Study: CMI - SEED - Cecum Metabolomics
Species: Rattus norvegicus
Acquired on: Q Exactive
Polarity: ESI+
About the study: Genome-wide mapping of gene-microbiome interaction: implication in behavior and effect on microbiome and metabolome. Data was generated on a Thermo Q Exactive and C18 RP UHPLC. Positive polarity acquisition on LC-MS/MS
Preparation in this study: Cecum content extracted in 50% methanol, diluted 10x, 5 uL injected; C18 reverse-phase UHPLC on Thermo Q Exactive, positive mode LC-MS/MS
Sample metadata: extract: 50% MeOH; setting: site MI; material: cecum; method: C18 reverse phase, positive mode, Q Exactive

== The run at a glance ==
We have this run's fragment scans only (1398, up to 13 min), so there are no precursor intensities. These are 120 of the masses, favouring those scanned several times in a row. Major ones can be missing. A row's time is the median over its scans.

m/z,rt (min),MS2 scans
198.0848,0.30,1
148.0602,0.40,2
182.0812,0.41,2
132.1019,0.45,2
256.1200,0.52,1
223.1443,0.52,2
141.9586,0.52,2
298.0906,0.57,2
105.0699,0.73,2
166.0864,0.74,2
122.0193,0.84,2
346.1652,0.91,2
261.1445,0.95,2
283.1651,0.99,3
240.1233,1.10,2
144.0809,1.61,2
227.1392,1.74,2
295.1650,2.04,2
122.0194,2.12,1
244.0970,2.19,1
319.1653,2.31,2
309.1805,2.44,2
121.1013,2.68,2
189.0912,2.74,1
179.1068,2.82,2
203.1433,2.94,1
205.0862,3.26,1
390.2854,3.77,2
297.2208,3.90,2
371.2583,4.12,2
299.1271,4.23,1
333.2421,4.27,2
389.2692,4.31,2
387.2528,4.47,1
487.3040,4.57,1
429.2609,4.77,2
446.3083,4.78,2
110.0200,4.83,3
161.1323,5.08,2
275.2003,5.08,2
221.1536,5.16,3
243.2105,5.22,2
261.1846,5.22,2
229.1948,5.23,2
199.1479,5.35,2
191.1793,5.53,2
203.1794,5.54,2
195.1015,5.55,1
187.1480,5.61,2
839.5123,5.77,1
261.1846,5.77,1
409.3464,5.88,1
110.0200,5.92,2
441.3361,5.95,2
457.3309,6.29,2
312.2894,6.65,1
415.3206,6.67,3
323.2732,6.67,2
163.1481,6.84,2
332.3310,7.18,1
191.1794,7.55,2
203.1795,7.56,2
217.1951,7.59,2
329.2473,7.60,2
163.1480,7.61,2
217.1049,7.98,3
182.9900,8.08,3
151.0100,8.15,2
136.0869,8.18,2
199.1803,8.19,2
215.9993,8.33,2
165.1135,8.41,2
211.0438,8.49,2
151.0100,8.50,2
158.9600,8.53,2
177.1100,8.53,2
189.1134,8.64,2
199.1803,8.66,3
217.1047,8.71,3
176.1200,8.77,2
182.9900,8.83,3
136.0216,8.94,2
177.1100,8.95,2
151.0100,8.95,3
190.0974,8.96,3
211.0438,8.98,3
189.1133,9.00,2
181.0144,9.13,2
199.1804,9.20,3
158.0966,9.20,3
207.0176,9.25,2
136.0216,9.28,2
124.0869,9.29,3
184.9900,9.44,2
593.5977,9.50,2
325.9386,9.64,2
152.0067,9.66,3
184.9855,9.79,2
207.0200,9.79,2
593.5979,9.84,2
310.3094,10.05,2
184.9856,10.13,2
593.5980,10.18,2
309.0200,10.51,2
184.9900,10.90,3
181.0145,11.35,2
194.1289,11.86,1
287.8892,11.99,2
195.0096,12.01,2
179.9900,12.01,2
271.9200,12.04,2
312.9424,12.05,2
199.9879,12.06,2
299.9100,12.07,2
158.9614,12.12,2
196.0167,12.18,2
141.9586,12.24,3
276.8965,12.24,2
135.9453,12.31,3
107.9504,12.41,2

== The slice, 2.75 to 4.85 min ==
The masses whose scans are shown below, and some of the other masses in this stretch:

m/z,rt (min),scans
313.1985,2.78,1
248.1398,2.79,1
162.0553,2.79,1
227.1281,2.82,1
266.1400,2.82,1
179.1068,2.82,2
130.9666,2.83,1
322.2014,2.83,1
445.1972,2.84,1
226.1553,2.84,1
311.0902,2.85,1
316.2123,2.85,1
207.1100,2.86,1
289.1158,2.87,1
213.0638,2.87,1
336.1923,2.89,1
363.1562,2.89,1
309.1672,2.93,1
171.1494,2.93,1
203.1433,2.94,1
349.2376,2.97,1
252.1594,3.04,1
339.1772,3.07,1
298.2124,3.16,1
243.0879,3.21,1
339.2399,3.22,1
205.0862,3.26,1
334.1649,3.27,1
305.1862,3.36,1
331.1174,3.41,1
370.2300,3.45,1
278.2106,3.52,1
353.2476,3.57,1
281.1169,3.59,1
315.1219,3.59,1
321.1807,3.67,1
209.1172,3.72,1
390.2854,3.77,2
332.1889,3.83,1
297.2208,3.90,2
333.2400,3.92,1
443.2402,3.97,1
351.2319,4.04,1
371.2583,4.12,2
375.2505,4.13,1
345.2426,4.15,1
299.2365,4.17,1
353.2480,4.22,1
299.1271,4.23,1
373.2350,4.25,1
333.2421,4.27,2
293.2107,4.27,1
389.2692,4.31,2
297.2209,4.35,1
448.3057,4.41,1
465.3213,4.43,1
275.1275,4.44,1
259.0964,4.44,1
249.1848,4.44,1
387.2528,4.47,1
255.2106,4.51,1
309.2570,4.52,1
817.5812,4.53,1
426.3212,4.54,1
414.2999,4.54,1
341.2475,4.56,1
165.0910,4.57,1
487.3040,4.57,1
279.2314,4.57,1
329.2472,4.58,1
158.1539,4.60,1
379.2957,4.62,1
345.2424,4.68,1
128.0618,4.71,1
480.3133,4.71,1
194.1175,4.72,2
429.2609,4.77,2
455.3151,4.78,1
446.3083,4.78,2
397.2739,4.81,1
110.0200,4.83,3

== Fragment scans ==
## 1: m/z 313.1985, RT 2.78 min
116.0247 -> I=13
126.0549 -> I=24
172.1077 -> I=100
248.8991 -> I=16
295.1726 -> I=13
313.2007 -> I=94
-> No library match. Formula candidates: C13H25N6O3+ 0.10. Small ions: 172.1077 C7H14N3O2+.

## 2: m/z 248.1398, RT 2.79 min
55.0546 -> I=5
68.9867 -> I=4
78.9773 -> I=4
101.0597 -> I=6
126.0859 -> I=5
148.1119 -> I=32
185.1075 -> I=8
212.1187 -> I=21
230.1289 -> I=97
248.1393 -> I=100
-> C13H18N3O2+; most likely C13H17N3O2 as [M+H]+. No structure assigned.
Assigned peaks: 248.1393 precursor; 230.1289 C13H16N3O+ loss of H2O; 212.1187 C13H14N3+ loss of 2 H2O; 185.1075 C12H13N2+ loss of CH5NO2; 148.1119 C10H14N+; 101.0597 C5H9O2+; 55.0546 C4H7+
Structure candidates for C13H17N3O2 [M+H]+, most likely first: 0.06 OC12ONC(c3ccccn3)C1N1CCC2CC1; 0.04 5-[(3-cyano-4,6-dimethyl-2-pyridinyl)amino]pentanoic acid, Cc1cc(C)c(C#N)c(NCCCCC(=O)O)n1; 0.90 none of these

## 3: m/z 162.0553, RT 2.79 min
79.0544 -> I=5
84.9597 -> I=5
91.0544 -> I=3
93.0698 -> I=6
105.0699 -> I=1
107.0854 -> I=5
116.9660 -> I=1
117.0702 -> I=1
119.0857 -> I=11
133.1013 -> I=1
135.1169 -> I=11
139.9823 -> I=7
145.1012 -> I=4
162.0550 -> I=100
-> Tentative composition C9H8NO2+.

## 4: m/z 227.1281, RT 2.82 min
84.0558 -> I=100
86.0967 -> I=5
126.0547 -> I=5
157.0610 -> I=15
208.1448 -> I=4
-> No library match. No confident formula. Small ions: 157.0610 C6H9N2O3+, 84.0558 C3H6N3+.

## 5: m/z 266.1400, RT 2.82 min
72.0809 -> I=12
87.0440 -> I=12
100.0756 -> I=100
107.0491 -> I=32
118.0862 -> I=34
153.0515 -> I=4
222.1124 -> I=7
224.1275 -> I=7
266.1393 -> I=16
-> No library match. No confident formula. Small ions: 118.0862 C5H12NO2+, 107.0491 C7H7O+, 100.0756 C5H10NO+, 87.0440 C4H7O2+, 72.0809 C4H10N+.

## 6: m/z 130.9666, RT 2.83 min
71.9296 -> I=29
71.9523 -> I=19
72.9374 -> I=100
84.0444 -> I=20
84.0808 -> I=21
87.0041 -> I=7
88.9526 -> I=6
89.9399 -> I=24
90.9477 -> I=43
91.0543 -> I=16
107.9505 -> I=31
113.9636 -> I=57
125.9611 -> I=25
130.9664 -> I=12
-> Likely inorganic or metal-containing ion.

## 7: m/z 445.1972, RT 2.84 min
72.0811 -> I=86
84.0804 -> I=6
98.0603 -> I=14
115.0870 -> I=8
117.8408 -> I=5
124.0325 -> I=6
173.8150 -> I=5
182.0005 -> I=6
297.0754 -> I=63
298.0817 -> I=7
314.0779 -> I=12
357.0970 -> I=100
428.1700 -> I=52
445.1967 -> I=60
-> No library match. Formula candidates: C23H29N2O7+ 0.89. Assuming C23H29N2O7+: assigned product ions: 428.1700 C23H26NO7+, 357.0970 C19H17O7+, 297.0754 C17H13O5+, 115.0870 C5H11N2O+, 98.0603 C5H8NO+, 84.0804 C5H10N+, 72.0811 C4H10N+. Mass differences fit NH3 to 428.1700.

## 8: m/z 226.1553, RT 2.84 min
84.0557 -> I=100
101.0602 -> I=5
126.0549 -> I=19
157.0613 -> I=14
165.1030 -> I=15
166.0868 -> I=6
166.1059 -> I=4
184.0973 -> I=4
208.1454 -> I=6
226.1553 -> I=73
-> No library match. Formula candidates: C11H20N3O2+ 0.65. Top candidate: [M+H]+ of C11H19N3O2. Assuming C11H20N3O2+: assigned product ions: 208.1454 C11H18N3O+, 166.0868 C9H12NO2+, 165.1030 C9H13N2O+, 126.0549 C6H8NO2+, 101.0602 C5H9O2+, 84.0557 C3H6N3+.

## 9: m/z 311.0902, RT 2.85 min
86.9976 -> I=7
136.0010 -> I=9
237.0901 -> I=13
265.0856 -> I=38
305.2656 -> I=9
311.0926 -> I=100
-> Composition C18H15O5+; not identified further. A better scan would help confirm this.
Assigned peaks: 311.0926 precursor; 265.0856 C17H13O3+ loss of CH2O2; 237.0901 C16H13O2+ loss of C2H2O3

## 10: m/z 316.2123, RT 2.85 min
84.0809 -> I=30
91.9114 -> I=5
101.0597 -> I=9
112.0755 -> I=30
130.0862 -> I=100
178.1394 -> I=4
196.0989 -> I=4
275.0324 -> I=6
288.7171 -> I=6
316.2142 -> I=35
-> C16H30NO5+; most likely C16H29NO5 as [M+H]+. No structure assigned.
Assigned peaks: 316.2142 precursor; 130.0862 C6H12NO2+; 112.0755 C6H10NO+; 101.0597 C5H9O2+; 84.0809 C5H10N+

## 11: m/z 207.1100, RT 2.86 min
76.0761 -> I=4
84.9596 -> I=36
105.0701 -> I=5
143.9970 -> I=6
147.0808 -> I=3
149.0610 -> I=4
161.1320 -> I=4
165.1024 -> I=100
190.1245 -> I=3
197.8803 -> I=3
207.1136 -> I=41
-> C11H15N2O2+; most likely C11H14N2O2 as [M+H]+. No structure assigned.
Assigned peaks: 207.1136 precursor; 165.1024 C9H13N2O+ loss of C2H2O; 105.0701 C8H9+

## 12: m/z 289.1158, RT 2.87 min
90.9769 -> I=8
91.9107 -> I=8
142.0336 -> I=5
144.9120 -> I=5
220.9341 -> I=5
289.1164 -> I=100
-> Composition C13H18N2NaO4+; not identified further. This ion alone may not settle the call.

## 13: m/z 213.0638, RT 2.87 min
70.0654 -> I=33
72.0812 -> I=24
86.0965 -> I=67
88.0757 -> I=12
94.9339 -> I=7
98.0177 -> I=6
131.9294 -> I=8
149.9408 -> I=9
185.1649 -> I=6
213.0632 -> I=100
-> Tentative composition C10H10N2NaO2+. This ion alone may not settle the call.

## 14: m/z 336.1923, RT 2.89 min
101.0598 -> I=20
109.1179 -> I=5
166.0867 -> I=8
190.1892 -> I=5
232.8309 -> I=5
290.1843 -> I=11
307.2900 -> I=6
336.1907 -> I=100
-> Tentative composition C17H26N3O4+. A better scan would help confirm this.

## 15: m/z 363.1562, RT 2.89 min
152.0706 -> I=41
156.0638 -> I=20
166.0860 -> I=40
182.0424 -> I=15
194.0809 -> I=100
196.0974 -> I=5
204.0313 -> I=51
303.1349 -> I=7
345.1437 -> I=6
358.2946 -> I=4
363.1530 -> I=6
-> Tentative composition C18H23N2O6+.
Assigned peaks: 363.1530 precursor; 345.1437 C18H21N2O5+ loss of H2O; 303.1349 C16H19N2O4+ loss of C2H4O2; 196.0974 C10H14NO3+; 194.0809 C10H12NO3+; 166.0860 C9H12NO2+; 152.0706 C8H10NO2+

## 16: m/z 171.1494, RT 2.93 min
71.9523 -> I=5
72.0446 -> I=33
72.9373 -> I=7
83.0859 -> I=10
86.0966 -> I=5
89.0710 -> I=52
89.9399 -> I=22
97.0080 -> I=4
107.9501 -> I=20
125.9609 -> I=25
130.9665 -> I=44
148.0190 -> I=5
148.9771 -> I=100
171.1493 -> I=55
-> Tentative composition C9H19N2O+. Some main peaks are unassigned, so the spectrum may be mixed.

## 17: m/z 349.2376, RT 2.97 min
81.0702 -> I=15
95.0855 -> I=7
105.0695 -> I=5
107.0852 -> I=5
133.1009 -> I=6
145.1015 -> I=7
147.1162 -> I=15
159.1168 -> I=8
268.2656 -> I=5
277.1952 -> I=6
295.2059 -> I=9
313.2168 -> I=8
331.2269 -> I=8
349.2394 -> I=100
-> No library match. No confident formula. Mass differences fit H2O to 331.2269, 2 H2O to 313.2168, 3 H2O to 295.2059. Small ions: 159.1168 C12H15+, 145.1015 C11H13+, 133.1009 C10H13+, 107.0852 C8H11+, 105.0695 C8H9+, 95.0855 C7H11+, 81.0702 C6H9+.

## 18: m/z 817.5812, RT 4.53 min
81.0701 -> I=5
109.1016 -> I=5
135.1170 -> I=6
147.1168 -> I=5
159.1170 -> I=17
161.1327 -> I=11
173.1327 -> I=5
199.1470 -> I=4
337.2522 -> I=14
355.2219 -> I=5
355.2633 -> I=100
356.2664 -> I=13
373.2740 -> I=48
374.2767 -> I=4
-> Composition C48H81O10+; not identified further. Likely class: Steroids and steroid derivatives.
Assigned peaks: 373.2740 C24H37O3+; 355.2633 C24H35O2+; 337.2522 C24H33O+; 173.1327 C13H17+; 161.1327 C12H17+; 159.1170 C12H15+; 147.1168 C11H15+; 135.1170 C10H15+; 109.1016 C8H13+; 81.0701 C6H9+

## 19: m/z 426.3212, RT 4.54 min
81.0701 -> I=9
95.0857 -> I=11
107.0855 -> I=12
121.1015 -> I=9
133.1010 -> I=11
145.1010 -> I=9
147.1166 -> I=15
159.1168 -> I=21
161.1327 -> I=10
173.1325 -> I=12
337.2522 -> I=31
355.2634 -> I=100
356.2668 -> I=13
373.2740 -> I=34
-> Likely Muricholic acid, CC(CCC(=O)O)C1CCC2C3C(O)C(O)C4CC(O)CCC4(C)C3CCC12C (C24H40O5, [M+NH4]+). Likely class: Steroids and steroid derivatives.
Assigned peaks: 373.2740 C24H37O3+ loss of 2 H2O + NH3; 355.2634 C24H35O2+; 337.2522 C24H33O+; 173.1325 C13H17+; 161.1327 C12H17+; 159.1168 C12H15+; 147.1166 C11H15+; 145.1010 C11H13+; 133.1010 C10H13+; 121.1015 C9H13+; 107.0855 C8H11+; 95.0857 C7H11+; 81.0701 C6H9+
Structure candidates for C24H40O5 [M+NH4]+, most likely first: 0.73 Muricholic acid, CC(CCC(=O)O)C1CCC2C3C(O)C(O)C4CC(O)CCC4(C)C3CCC12C; 0.05 CC(CCC(=O)O)C1CCC2C3C(O)CC4CC(O)CCC4(C)C3C(O)CC12C; 0.22 none of these

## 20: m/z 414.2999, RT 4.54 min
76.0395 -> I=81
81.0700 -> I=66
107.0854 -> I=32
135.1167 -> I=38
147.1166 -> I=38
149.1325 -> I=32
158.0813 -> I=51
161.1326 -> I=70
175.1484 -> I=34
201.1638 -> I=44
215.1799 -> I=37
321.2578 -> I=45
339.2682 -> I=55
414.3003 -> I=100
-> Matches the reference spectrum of Glycoursodeoxycholic acid. Formula C26H43NO5, ion [M+H-2H2O]+, structure CC(CCC(=O)NCC(=O)O)C1CCC2C3C(O)CC4CC(O)CCC4(C)C3CCC12C. Could also be glycodeoxycholic acid (CC(CCC(=O)NCC(=O)O)C1CCC2C3CCC4CC(O)CCC4(C)C3CC(O)C12C). Compound class: Lipids and lipid-like molecules > Steroids and steroid derivatives.
Assigned peaks: 414.3003 precursor; 339.2682 C24H35O+ loss of C2H5NO2; 321.2578 C24H33+ loss of C2H7NO3; 215.1799 C16H23+; 201.1638 C15H21+; 175.1484 C13H19+; 161.1326 C12H17+; 158.0813 C7H12NO3+; 149.1325 C11H17+; 147.1166 C11H15+; 135.1167 C10H15+; 107.0854 C8H11+; 81.0700 C6H9+; 76.0395 C2H6NO2+

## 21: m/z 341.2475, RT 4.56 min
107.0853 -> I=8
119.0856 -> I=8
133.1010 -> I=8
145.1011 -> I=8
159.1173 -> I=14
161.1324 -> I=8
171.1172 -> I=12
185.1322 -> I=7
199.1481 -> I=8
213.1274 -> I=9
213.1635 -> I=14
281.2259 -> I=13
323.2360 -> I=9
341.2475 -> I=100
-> Composition C23H33O2+; not identified further. Likely class: Steroids and steroid derivatives.
Assigned peaks: 341.2475 precursor; 323.2360 C23H31O+ loss of H2O; 281.2259 C21H29+ loss of C2H4O2; 213.1635 C16H21+; 213.1274 C15H17O+; 199.1481 C15H19+; 185.1322 C14H17+; 171.1172 C13H15+; 161.1324 C12H17+; 159.1173 C12H15+; 145.1011 C11H13+; 133.1010 C10H13+; 119.0856 C9H11+; 107.0853 C8H11+

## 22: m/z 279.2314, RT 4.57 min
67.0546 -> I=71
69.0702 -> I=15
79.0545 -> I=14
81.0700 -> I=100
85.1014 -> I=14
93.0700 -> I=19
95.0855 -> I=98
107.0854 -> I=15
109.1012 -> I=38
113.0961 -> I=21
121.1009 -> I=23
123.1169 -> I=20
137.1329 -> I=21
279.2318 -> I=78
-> Composition C18H31O2+; not identified further. Likely class: Fatty Acyls.
Assigned peaks: 279.2318 precursor; 137.1329 C10H17+; 123.1169 C9H15+; 121.1009 C9H13+; 113.0961 C7H13O+; 109.1012 C8H13+; 107.0854 C8H11+; 95.0855 C7H11+; 93.0700 C7H9+; 85.1014 C6H13+; 81.0700 C6H9+; 79.0545 C6H7+; 69.0702 C5H9+; 67.0546 C5H7+

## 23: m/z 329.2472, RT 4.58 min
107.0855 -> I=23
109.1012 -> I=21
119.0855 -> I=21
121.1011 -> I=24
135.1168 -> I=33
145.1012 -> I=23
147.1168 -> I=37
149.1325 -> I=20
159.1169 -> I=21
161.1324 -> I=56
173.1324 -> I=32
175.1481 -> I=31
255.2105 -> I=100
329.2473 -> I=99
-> Composition C22H33O2+; not identified further. Likely class: Steroids and steroid derivatives.
Assigned peaks: 329.2473 precursor; 255.2105 C19H27+ loss of C3H6O2; 175.1481 C13H19+; 173.1324 C13H17+; 161.1324 C12H17+; 159.1169 C12H15+; 149.1325 C11H17+; 147.1168 C11H15+; 145.1012 C11H13+; 135.1168 C10H15+; 121.1011 C9H13+; 119.0855 C9H11+; 109.1012 C8H13+; 107.0855 C8H11+

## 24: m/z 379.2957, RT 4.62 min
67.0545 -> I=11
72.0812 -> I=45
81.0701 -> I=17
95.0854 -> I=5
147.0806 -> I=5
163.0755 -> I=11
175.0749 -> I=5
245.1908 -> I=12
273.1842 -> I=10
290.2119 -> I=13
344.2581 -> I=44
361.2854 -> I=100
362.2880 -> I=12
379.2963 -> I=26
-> C22H39N2O3+; most likely C22H38N2O3 as [M+H]+. No structure assigned.
Assigned peaks: 379.2963 precursor; 361.2854 C22H37N2O2+ loss of H2O; 344.2581 C22H34NO2+ loss of H2O + NH3; 290.2119 C18H28NO2+ loss of C4H11NO; 245.1908 C17H25O+; 175.0749 C11H11O2+; 163.0755 C10H11O2+; 147.0806 C10H11O+; 95.0854 C7H11+; 81.0701 C6H9+; 72.0812 C4H10N+; 67.0545 C5H7+

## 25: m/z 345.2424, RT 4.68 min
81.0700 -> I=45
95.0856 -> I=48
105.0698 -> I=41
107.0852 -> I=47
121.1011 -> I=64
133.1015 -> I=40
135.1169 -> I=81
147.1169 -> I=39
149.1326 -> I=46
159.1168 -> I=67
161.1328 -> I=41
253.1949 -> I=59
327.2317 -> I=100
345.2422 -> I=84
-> Composition C22H33O3+; not identified further.
Assigned peaks: 345.2422 precursor; 327.2317 C22H31O2+ loss of H2O; 253.1949 C19H25+ loss of C3H8O3; 161.1328 C12H17+; 159.1168 C12H15+; 149.1326 C11H17+; 147.1169 C11H15+; 135.1169 C10H15+; 133.1015 C10H13+; 121.1011 C9H13+; 107.0852 C8H11+; 105.0698 C8H9+; 95.0856 C7H11+; 81.0700 C6H9+
Structure candidates, most likely first: 0.17 Dinorhyocholic acid, CC(C(=O)O)C1CCC2C3C(O)C(O)C4CC(O)CCC4(C)C3CCC12C as [M+H-2H2O]+; 0.09 CC1C(=O)OC2CC3C4CCC5CC6OC6CC5(C)C4CCC3(C)C21 as [M+H]+; 0.07 CC1C(=O)OC2CC3C4CCC5CC(O)C(O)CC5(C)C4CCC3(C)C21 as [M+H-H2O]+; 0.04 CC(C(=O)O)C1CCC2C3CC(=O)C45CC4CCC5(C)C3CCC12C as [M+H]+; 0.04 CC1C(=O)OC2CC3C4CCC5CC(=O)CCC5(C)C4CCC3(C)C21 as [M+H]+; 0.59 none of these

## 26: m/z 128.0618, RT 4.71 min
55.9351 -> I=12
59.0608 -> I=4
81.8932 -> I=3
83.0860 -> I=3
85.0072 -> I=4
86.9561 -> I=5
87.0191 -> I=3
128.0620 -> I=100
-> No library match. No confident formula.

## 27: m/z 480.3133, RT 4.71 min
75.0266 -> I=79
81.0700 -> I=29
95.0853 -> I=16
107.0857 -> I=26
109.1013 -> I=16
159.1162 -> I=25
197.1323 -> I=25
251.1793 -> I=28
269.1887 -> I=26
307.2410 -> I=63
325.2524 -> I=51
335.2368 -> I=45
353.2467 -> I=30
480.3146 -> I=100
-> C27H46NO4S+; most likely C27H45NO4S as [M+H]+. No structure assigned. Likely class: Steroids and steroid derivatives.
Assigned peaks: 480.3146 precursor; 353.2467 C24H33O2+; 335.2368 C24H31O+; 325.2524 C23H33O+; 251.1793 C19H23+; 197.1323 C15H17+; 159.1162 C12H15+; 109.1013 C8H13+; 107.0857 C8H11+; 95.0853 C7H11+; 81.0700 C6H9+; 75.0266 C3H7S+
Structure candidates for C27H45NO4S [M+H]+, most likely first: 0.11 CSCCNC(=O)C=CC(C)C1CCC2C3C(O)C(O)C4CC(O)CCC4(C)C3CCC12C (in silico); 0.04 CSCCNC(=O)CC=C(C)C1CCC2C3C(O)CC4CC(O)CCC4(C)C3CC(O)C12C (in silico); 0.85 none of these

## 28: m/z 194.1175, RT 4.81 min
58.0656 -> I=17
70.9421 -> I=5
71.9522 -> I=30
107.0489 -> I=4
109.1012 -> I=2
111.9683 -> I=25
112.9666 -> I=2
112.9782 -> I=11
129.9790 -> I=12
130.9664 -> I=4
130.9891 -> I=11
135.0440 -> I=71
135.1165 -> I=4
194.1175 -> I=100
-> C11H16NO2+; most likely C11H16NO2 as [M]+. No structure assigned.

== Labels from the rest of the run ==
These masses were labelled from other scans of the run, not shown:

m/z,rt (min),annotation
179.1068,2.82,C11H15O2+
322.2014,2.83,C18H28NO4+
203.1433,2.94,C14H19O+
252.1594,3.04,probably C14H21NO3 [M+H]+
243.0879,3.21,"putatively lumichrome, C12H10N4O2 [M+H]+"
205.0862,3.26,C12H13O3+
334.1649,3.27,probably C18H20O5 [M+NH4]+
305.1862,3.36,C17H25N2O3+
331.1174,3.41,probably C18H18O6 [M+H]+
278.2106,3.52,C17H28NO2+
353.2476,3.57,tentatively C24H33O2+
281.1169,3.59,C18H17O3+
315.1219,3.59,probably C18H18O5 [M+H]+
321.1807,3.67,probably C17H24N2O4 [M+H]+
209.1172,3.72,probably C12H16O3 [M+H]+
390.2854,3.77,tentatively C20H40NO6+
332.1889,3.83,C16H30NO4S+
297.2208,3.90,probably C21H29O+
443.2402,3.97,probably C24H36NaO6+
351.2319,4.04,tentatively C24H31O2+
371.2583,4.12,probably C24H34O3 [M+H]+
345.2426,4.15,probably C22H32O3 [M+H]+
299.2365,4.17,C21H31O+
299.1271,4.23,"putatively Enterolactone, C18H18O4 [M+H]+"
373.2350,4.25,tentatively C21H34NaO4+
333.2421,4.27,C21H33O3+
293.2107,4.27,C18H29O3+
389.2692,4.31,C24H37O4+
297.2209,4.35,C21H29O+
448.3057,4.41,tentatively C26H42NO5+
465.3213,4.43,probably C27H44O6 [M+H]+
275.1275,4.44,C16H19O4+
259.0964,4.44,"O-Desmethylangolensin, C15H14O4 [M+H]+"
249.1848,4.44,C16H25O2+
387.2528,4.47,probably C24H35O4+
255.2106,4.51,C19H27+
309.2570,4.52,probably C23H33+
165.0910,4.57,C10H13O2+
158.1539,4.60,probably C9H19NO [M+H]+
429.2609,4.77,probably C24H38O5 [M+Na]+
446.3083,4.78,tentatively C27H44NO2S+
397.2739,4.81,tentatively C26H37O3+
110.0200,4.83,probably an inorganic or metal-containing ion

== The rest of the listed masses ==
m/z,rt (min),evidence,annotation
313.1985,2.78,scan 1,not assigned
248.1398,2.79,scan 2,probably C13H17N3O2 [M+H]+
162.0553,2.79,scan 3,tentatively C9H8NO2+
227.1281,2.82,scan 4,not assigned
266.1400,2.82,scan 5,not assigned
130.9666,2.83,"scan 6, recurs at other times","probably an inorganic or metal-containing ion (perhaps background, or a peak's tail)"
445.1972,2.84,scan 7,not assigned
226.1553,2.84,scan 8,not assigned
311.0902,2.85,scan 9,probably C18H15O5+
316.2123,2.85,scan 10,probably C16H29NO5 [M+H]+
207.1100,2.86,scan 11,probably C11H14N2O2 [M+H]+
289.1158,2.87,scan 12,probably C13H18N2NaO4+
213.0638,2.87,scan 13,tentatively C10H10N2NaO2+
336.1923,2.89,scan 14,tentatively C17H26N3O4+
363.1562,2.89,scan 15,tentatively C18H23N2O6+
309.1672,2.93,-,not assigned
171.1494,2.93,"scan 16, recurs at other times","tentatively C9H19N2O+ (the spectrum may be mixed) (perhaps background, or a peak's tail)"
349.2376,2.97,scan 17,not assigned
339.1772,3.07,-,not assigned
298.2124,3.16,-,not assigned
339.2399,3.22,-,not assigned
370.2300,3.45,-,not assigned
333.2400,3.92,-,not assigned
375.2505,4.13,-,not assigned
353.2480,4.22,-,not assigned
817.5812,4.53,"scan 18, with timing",probably [2M+H]+ of the molecule that gives 426.3212 (likely Muricholic acid)
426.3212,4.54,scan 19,"likely Muricholic acid, C24H40O5 [M+NH4]+"
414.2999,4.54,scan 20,"putatively Glycoursodeoxycholic acid or an isomer, C26H43NO5 [M+H-2H2O]+"
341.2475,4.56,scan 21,C23H33O2+
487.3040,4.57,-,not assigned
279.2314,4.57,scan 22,C18H31O2+
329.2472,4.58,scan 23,C22H33O2+
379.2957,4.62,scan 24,probably C22H38N2O3 [M+H]+
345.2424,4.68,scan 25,C22H33O3+
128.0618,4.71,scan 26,not assigned
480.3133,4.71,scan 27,probably C27H45NO4S [M+H]+
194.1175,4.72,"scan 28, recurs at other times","probably C11H16NO2 [M]+ (perhaps background, or a peak's tail)"
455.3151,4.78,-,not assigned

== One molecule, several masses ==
- At 4.54 min, 2 masses probably come from one molecule, likely Muricholic acid (C24H40O5): 426.3212 [M+NH4]+ and 817.5812 [2M+H]+.